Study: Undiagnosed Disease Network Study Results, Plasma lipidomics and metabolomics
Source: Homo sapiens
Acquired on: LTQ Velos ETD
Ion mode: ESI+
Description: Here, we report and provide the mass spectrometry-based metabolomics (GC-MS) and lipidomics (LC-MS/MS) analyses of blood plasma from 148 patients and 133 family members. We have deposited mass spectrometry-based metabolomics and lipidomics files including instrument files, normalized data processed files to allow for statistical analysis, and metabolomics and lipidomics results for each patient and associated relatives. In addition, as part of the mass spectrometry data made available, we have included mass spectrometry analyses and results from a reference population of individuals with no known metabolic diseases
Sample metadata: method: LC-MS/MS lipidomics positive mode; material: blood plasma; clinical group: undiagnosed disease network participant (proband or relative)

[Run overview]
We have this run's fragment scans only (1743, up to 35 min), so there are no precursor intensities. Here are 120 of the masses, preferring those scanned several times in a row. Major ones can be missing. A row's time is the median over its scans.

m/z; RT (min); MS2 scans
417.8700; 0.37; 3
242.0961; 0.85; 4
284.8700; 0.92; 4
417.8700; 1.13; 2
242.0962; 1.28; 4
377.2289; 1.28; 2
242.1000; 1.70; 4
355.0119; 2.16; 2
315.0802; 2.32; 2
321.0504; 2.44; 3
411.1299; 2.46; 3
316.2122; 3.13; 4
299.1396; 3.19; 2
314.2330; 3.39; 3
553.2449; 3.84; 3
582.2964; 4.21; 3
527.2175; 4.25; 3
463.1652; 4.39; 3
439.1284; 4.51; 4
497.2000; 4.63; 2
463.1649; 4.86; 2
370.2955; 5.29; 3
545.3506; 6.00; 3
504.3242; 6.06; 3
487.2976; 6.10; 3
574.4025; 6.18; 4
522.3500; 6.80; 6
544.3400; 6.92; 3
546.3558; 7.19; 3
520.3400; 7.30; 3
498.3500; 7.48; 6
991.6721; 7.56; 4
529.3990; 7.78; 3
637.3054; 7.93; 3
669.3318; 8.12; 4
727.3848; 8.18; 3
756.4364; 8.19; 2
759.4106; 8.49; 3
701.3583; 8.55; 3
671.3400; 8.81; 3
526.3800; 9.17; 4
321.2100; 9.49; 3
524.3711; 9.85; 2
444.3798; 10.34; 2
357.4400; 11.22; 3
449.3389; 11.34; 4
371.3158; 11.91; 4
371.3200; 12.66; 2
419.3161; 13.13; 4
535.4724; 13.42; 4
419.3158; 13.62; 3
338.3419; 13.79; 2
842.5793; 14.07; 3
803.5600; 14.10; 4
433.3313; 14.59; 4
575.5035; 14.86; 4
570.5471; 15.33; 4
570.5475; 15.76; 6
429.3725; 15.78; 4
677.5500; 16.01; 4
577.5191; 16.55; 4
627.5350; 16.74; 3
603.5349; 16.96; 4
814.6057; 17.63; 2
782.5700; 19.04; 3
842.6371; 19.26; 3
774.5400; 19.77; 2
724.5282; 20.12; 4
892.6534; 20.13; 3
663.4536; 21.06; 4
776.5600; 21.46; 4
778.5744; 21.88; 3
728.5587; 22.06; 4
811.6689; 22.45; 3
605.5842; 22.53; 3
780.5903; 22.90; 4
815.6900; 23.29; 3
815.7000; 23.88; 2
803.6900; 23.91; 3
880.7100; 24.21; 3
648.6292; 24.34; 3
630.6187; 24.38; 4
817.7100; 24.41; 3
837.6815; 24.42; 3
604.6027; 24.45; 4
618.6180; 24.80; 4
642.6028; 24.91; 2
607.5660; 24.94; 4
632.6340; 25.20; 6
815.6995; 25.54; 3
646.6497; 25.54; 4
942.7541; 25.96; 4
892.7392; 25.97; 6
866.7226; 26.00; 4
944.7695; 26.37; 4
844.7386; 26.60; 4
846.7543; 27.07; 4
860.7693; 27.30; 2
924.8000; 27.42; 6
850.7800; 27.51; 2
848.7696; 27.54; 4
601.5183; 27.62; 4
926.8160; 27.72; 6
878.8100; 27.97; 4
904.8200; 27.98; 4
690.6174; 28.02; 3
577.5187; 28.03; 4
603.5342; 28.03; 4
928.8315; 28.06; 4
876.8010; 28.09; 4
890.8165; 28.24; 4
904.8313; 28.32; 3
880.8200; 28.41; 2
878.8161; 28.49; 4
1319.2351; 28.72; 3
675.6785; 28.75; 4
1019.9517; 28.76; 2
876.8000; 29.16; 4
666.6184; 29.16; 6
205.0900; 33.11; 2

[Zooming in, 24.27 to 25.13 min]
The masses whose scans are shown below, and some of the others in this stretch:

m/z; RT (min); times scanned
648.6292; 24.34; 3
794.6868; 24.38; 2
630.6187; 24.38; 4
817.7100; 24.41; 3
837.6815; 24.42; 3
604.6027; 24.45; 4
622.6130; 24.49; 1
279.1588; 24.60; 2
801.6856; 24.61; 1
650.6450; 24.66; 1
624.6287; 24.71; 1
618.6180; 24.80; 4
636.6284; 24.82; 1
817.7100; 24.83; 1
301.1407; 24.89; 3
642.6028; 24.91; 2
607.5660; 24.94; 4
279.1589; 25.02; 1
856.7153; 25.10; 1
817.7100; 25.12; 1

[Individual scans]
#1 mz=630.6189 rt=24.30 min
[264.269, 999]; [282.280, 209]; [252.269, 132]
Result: A weak lead: Cer 42:2;O2, C42H81NO3, [M+H-H2O]+. Estimated probability 0.67.
Assigned peaks:
  282.280 = C18H36NO+
  264.269 = C18H34N+
  252.269 = C17H34N+

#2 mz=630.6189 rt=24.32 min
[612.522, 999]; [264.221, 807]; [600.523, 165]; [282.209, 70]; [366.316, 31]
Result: Reads as inorganic or metal-containing ion. A better scan would help confirm this. Estimated probability 0.78.

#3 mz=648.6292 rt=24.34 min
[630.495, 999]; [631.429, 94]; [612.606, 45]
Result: Elutes with scan 1, and together they fit one molecule, C42H81NO3, as [M+H-H2O]+ there and [M+H]+ here. The ion is then C42H82NO3+.

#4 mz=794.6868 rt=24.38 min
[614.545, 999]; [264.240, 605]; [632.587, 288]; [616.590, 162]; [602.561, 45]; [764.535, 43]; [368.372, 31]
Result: The ion is C48H92NO7+. A better scan would help confirm this.

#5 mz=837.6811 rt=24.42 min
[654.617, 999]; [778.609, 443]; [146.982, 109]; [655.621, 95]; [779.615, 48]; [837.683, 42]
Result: Probably SM 42:1;O2, C47H95N2O6P, as [M+Na]+. Estimated probability 0.82.
Assigned peaks:
  837.683 = C47H95N2NaO6P+ (precursor)
  778.609 = C44H86NNaO6P+ (C3H9N lost)
  146.982 = C2H5NaO4P+

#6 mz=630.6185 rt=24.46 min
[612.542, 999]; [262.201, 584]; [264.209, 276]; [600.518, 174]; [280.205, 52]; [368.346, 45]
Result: Best ion formula, uncertain: C42H80NO2+. A better scan would help confirm this. Some main peaks are unassigned, so the spectrum may be mixed.

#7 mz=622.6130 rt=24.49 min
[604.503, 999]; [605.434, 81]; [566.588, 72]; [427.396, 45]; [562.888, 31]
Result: Best ion formula, uncertain: C40H80NO3+. A better scan would help confirm this. Some main peaks are unassigned, so the spectrum may be mixed.

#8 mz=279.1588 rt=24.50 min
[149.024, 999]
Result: Ion C16H23O4+, likely [M+H]+ of C16H22O4; structure open. Estimated probability 0.89. Likely class: Benzene and substituted derivatives.
Assigned peaks:
  149.024 = C8H5O3+
Structure candidates for C16H22O4 [M+H]+, most likely first:
  Diisobutyl phthalate, CC(C)COC(=O)c1ccccc1C(=O)OCC(C)C, p=0.29
  Dibutyl phthalate, CCCCOC(=O)c1ccccc1C(=O)OCCCC, p=0.07
  Octyl hydrogen phthalate, CCCCCCCCOC(=O)c1ccccc1C(=O)O, p=0.07
  something else, p=0.57

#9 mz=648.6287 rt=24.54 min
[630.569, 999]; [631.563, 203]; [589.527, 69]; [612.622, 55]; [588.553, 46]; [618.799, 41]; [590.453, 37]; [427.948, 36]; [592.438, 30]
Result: This mass peaks at the same time as that of scan 1, and the two masses fit one molecule, C42H81NO3, as [M+H-H2O]+ there and [M+H]+ here. Without that clue: Reads as inorganic or metal-containing ion. Estimated probability 0.65.

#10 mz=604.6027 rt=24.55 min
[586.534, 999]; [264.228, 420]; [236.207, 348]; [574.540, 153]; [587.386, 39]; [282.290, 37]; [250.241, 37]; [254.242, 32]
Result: The ion is C40H78NO2+. A better scan would help confirm this. Some main peaks are unassigned, so the spectrum may be mixed.

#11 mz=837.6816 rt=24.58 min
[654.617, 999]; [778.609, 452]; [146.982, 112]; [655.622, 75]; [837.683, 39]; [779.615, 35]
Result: Probably SM 42:1;O2, C47H95N2O6P, as [M+Na]+. Estimated probability 0.83.
Assigned peaks:
  837.683 = C47H95N2NaO6P+ (precursor)
  778.609 = C44H86NNaO6P+ (C3H9N lost)
  146.982 = C2H5NaO4P+

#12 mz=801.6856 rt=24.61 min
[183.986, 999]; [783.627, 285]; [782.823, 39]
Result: Best ion formula, uncertain: C46H94N2O6P+. A better scan would help confirm this.

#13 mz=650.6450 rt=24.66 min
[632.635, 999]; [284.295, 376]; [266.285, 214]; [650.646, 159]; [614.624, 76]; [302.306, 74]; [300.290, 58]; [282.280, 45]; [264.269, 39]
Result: A weak lead: Cer 42:1;O2, C42H83NO3, [M+H]+. Estimated probability 0.67.
Assigned peaks:
  650.646 = C42H84NO3+ (precursor)
  632.635 = C42H82NO2+ (H2O lost)
  614.624 = C42H80NO+ (2 H2O lost)
  302.306 = C18H40NO2+
  300.290 = C18H38NO2+
  284.295 = C18H38NO+
  282.280 = C18H36NO+
  266.285 = C18H36N+

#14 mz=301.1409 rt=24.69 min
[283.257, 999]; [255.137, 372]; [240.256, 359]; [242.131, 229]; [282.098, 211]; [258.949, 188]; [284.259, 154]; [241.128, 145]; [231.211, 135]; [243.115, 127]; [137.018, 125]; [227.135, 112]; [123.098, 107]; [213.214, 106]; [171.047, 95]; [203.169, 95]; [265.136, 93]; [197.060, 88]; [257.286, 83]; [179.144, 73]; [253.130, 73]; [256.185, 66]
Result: Best ion formula, uncertain: C16H22NaO4+. Some main peaks are unassigned, so the spectrum may be mixed.

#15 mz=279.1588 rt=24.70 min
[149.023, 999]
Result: Ion C16H23O4+, likely [M+H]+ of C16H22O4; structure open. Estimated probability 0.78. Likely class: Benzene and substituted derivatives.
Assigned peaks:
  149.023 = C8H5O3+
Structure candidates for C16H22O4 [M+H]+, most likely first:
  Dibutyl phthalate, CCCCOC(=O)c1ccccc1C(=O)OCCCC, p=0.27
  Diisobutyl phthalate, CC(C)COC(=O)c1ccccc1C(=O)OCC(C)C, p=0.07
  Octyl hydrogen phthalate, CCCCCCCCOC(=O)c1ccccc1C(=O)O, p=0.07
  something else, p=0.59

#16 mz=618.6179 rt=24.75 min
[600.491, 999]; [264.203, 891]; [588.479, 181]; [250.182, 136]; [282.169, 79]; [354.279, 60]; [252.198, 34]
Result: The ion is C41H80NO2+. A better scan would help confirm this. Some main peaks are unassigned, so the spectrum may be mixed.

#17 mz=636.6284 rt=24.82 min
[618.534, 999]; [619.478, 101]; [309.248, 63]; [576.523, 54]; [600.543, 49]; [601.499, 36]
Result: Best ion formula, uncertain: C41H82NO3+. Some main peaks are unassigned, so the spectrum may be mixed.

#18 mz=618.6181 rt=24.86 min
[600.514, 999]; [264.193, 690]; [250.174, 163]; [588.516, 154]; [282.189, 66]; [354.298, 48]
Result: The ion is C41H80NO2+. A better scan would help confirm this. Some main peaks are unassigned, so the spectrum may be mixed.

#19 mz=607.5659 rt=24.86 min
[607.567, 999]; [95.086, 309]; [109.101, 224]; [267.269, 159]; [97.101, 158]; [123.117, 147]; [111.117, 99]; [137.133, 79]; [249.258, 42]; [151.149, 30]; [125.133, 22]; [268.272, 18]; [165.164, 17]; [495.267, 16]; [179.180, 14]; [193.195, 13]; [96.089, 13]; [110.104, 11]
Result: The ion is C39H75O4+. Estimated probability 1.00. Likely class: Glycerolipids.
Assigned peaks:
  607.567 = C39H75O4+ (precursor)
  267.269 = C18H35O+
  249.258 = C18H33+
  193.195 = C14H25+
  179.180 = C13H23+
  165.164 = C12H21+
  151.149 = C11H19+
  137.133 = C10H17+
  125.133 = C9H17+
  123.117 = C9H15+
  111.117 = C8H15+
  109.101 = C8H13+
  97.101 = C7H13+
  95.086 = C7H11+

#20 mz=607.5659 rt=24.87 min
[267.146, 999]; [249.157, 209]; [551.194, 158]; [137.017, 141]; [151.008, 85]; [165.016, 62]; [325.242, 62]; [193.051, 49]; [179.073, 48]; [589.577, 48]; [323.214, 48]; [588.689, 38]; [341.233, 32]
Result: The ion is C39H75O4+. A better scan would help confirm this.

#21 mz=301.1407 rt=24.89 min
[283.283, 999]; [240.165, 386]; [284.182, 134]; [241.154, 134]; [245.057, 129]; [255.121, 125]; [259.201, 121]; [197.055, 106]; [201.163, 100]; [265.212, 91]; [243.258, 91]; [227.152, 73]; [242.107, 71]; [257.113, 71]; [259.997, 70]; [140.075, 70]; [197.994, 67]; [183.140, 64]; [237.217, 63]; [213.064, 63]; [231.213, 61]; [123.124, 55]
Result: Best ion formula, uncertain: C16H22NaO4+. A better scan would help confirm this. Some main peaks are unassigned, so the spectrum may be mixed.

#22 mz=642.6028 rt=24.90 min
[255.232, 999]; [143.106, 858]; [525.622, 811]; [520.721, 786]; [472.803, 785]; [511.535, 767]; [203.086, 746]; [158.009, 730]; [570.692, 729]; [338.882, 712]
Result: The ion is C39H80NO5+.

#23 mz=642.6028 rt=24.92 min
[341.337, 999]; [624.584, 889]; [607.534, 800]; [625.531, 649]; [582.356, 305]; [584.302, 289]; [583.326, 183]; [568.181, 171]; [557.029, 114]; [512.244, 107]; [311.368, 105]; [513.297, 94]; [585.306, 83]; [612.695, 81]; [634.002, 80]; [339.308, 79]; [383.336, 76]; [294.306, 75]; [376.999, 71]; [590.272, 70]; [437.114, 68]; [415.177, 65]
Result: Best ion formula, uncertain: C39H80NO5+.

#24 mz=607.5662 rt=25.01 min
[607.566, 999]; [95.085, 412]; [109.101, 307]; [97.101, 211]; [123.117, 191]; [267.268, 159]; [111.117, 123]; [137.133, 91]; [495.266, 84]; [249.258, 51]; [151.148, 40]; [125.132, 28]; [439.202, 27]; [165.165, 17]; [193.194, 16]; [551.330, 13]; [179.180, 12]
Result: The ion is C39H75O4+. Estimated probability 1.00. Likely class: Glycerolipids.
Assigned peaks:
  607.566 = C39H75O4+ (precursor)
  267.268 = C18H35O+
  249.258 = C18H33+
  165.165 = C12H21+
  151.148 = C11H19+
  137.133 = C10H17+
  125.132 = C9H17+
  123.117 = C9H15+
  111.117 = C8H15+
  109.101 = C8H13+
  97.101 = C7H13+
  95.085 = C7H11+

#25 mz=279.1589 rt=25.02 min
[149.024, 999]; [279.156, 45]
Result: Ion C16H23O4+, likely [M+H]+ of C16H22O4; structure open. Estimated probability 0.78. Likely class: Benzene and substituted derivatives.
Assigned peaks:
  279.156 = C16H23O4+ (precursor)
  149.024 = C8H5O3+
Structure candidates for C16H22O4 [M+H]+, most likely first:
  Dibutyl phthalate, CCCCOC(=O)c1ccccc1C(=O)OCCCC, p=0.27
  Diisobutyl phthalate, CC(C)COC(=O)c1ccccc1C(=O)OCC(C)C, p=0.07
  Octyl hydrogen phthalate, CCCCCCCCOC(=O)c1ccccc1C(=O)O, p=0.06
  something else, p=0.60

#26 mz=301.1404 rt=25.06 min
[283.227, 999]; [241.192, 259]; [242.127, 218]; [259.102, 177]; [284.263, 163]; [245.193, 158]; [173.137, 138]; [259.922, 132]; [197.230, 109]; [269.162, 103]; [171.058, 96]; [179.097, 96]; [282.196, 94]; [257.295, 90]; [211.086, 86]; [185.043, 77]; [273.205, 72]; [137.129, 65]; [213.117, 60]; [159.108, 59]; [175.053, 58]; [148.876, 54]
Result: Best ion formula, uncertain: C16H22NaO4+. A better scan would help confirm this. Some main peaks are unassigned, so the spectrum may be mixed.

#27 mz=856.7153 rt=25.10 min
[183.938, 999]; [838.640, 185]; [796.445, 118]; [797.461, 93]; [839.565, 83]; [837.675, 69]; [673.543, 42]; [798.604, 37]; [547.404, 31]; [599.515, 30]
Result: Best ion formula, uncertain: C50H99NO7P+. A better scan would help confirm this. Some main peaks are unassigned, so the spectrum may be mixed.

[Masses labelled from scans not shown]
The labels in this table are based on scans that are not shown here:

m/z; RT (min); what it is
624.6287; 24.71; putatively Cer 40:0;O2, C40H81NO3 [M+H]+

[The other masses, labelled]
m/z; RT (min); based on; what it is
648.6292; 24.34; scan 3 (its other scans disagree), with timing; probably [M+H]+ of the molecule that gives 630.6187 (tentatively Cer 42:2;O2)
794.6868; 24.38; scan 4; probably C48H92NO7+
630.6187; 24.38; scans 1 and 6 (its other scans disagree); tentatively Cer 42:2;O2, C42H81NO3 [M+H-H2O]+
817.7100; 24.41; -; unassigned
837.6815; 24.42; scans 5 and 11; likely SM 42:1;O2, C47H95N2O6P [M+Na]+
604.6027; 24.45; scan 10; probably C40H78NO2+ (the spectrum may be mixed)
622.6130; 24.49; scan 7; tentatively C40H80NO3+ (the spectrum may be mixed)
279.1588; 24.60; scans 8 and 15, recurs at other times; probably C16H22O4 [M+H]+ (perhaps background, or a peak's tail)
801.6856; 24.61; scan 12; tentatively C46H94N2O6P+
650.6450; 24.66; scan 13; tentatively Cer 42:1;O2, C42H83NO3 [M+H]+
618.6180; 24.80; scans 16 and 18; probably C41H80NO2+ (the spectrum may be mixed)
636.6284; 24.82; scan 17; tentatively C41H82NO3+ (the spectrum may be mixed)
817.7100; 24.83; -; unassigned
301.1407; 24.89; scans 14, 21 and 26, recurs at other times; tentatively C16H22NaO4+ (the spectrum may be mixed) (perhaps background, or a peak's tail)
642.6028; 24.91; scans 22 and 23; probably C39H80NO5+
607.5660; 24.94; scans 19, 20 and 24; C39H75O4+
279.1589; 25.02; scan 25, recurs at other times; probably C16H22O4 [M+H]+ (perhaps background, or a peak's tail)
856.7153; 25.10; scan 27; tentatively C50H99NO7P+ (the spectrum may be mixed)
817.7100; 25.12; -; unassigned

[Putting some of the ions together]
- At 24.38 min, 2 masses probably come from one molecule, tentatively Cer 42:2;O2 (C42H81NO3): 630.6187 [M+H-H2O]+ and 648.6292 [M+H]+.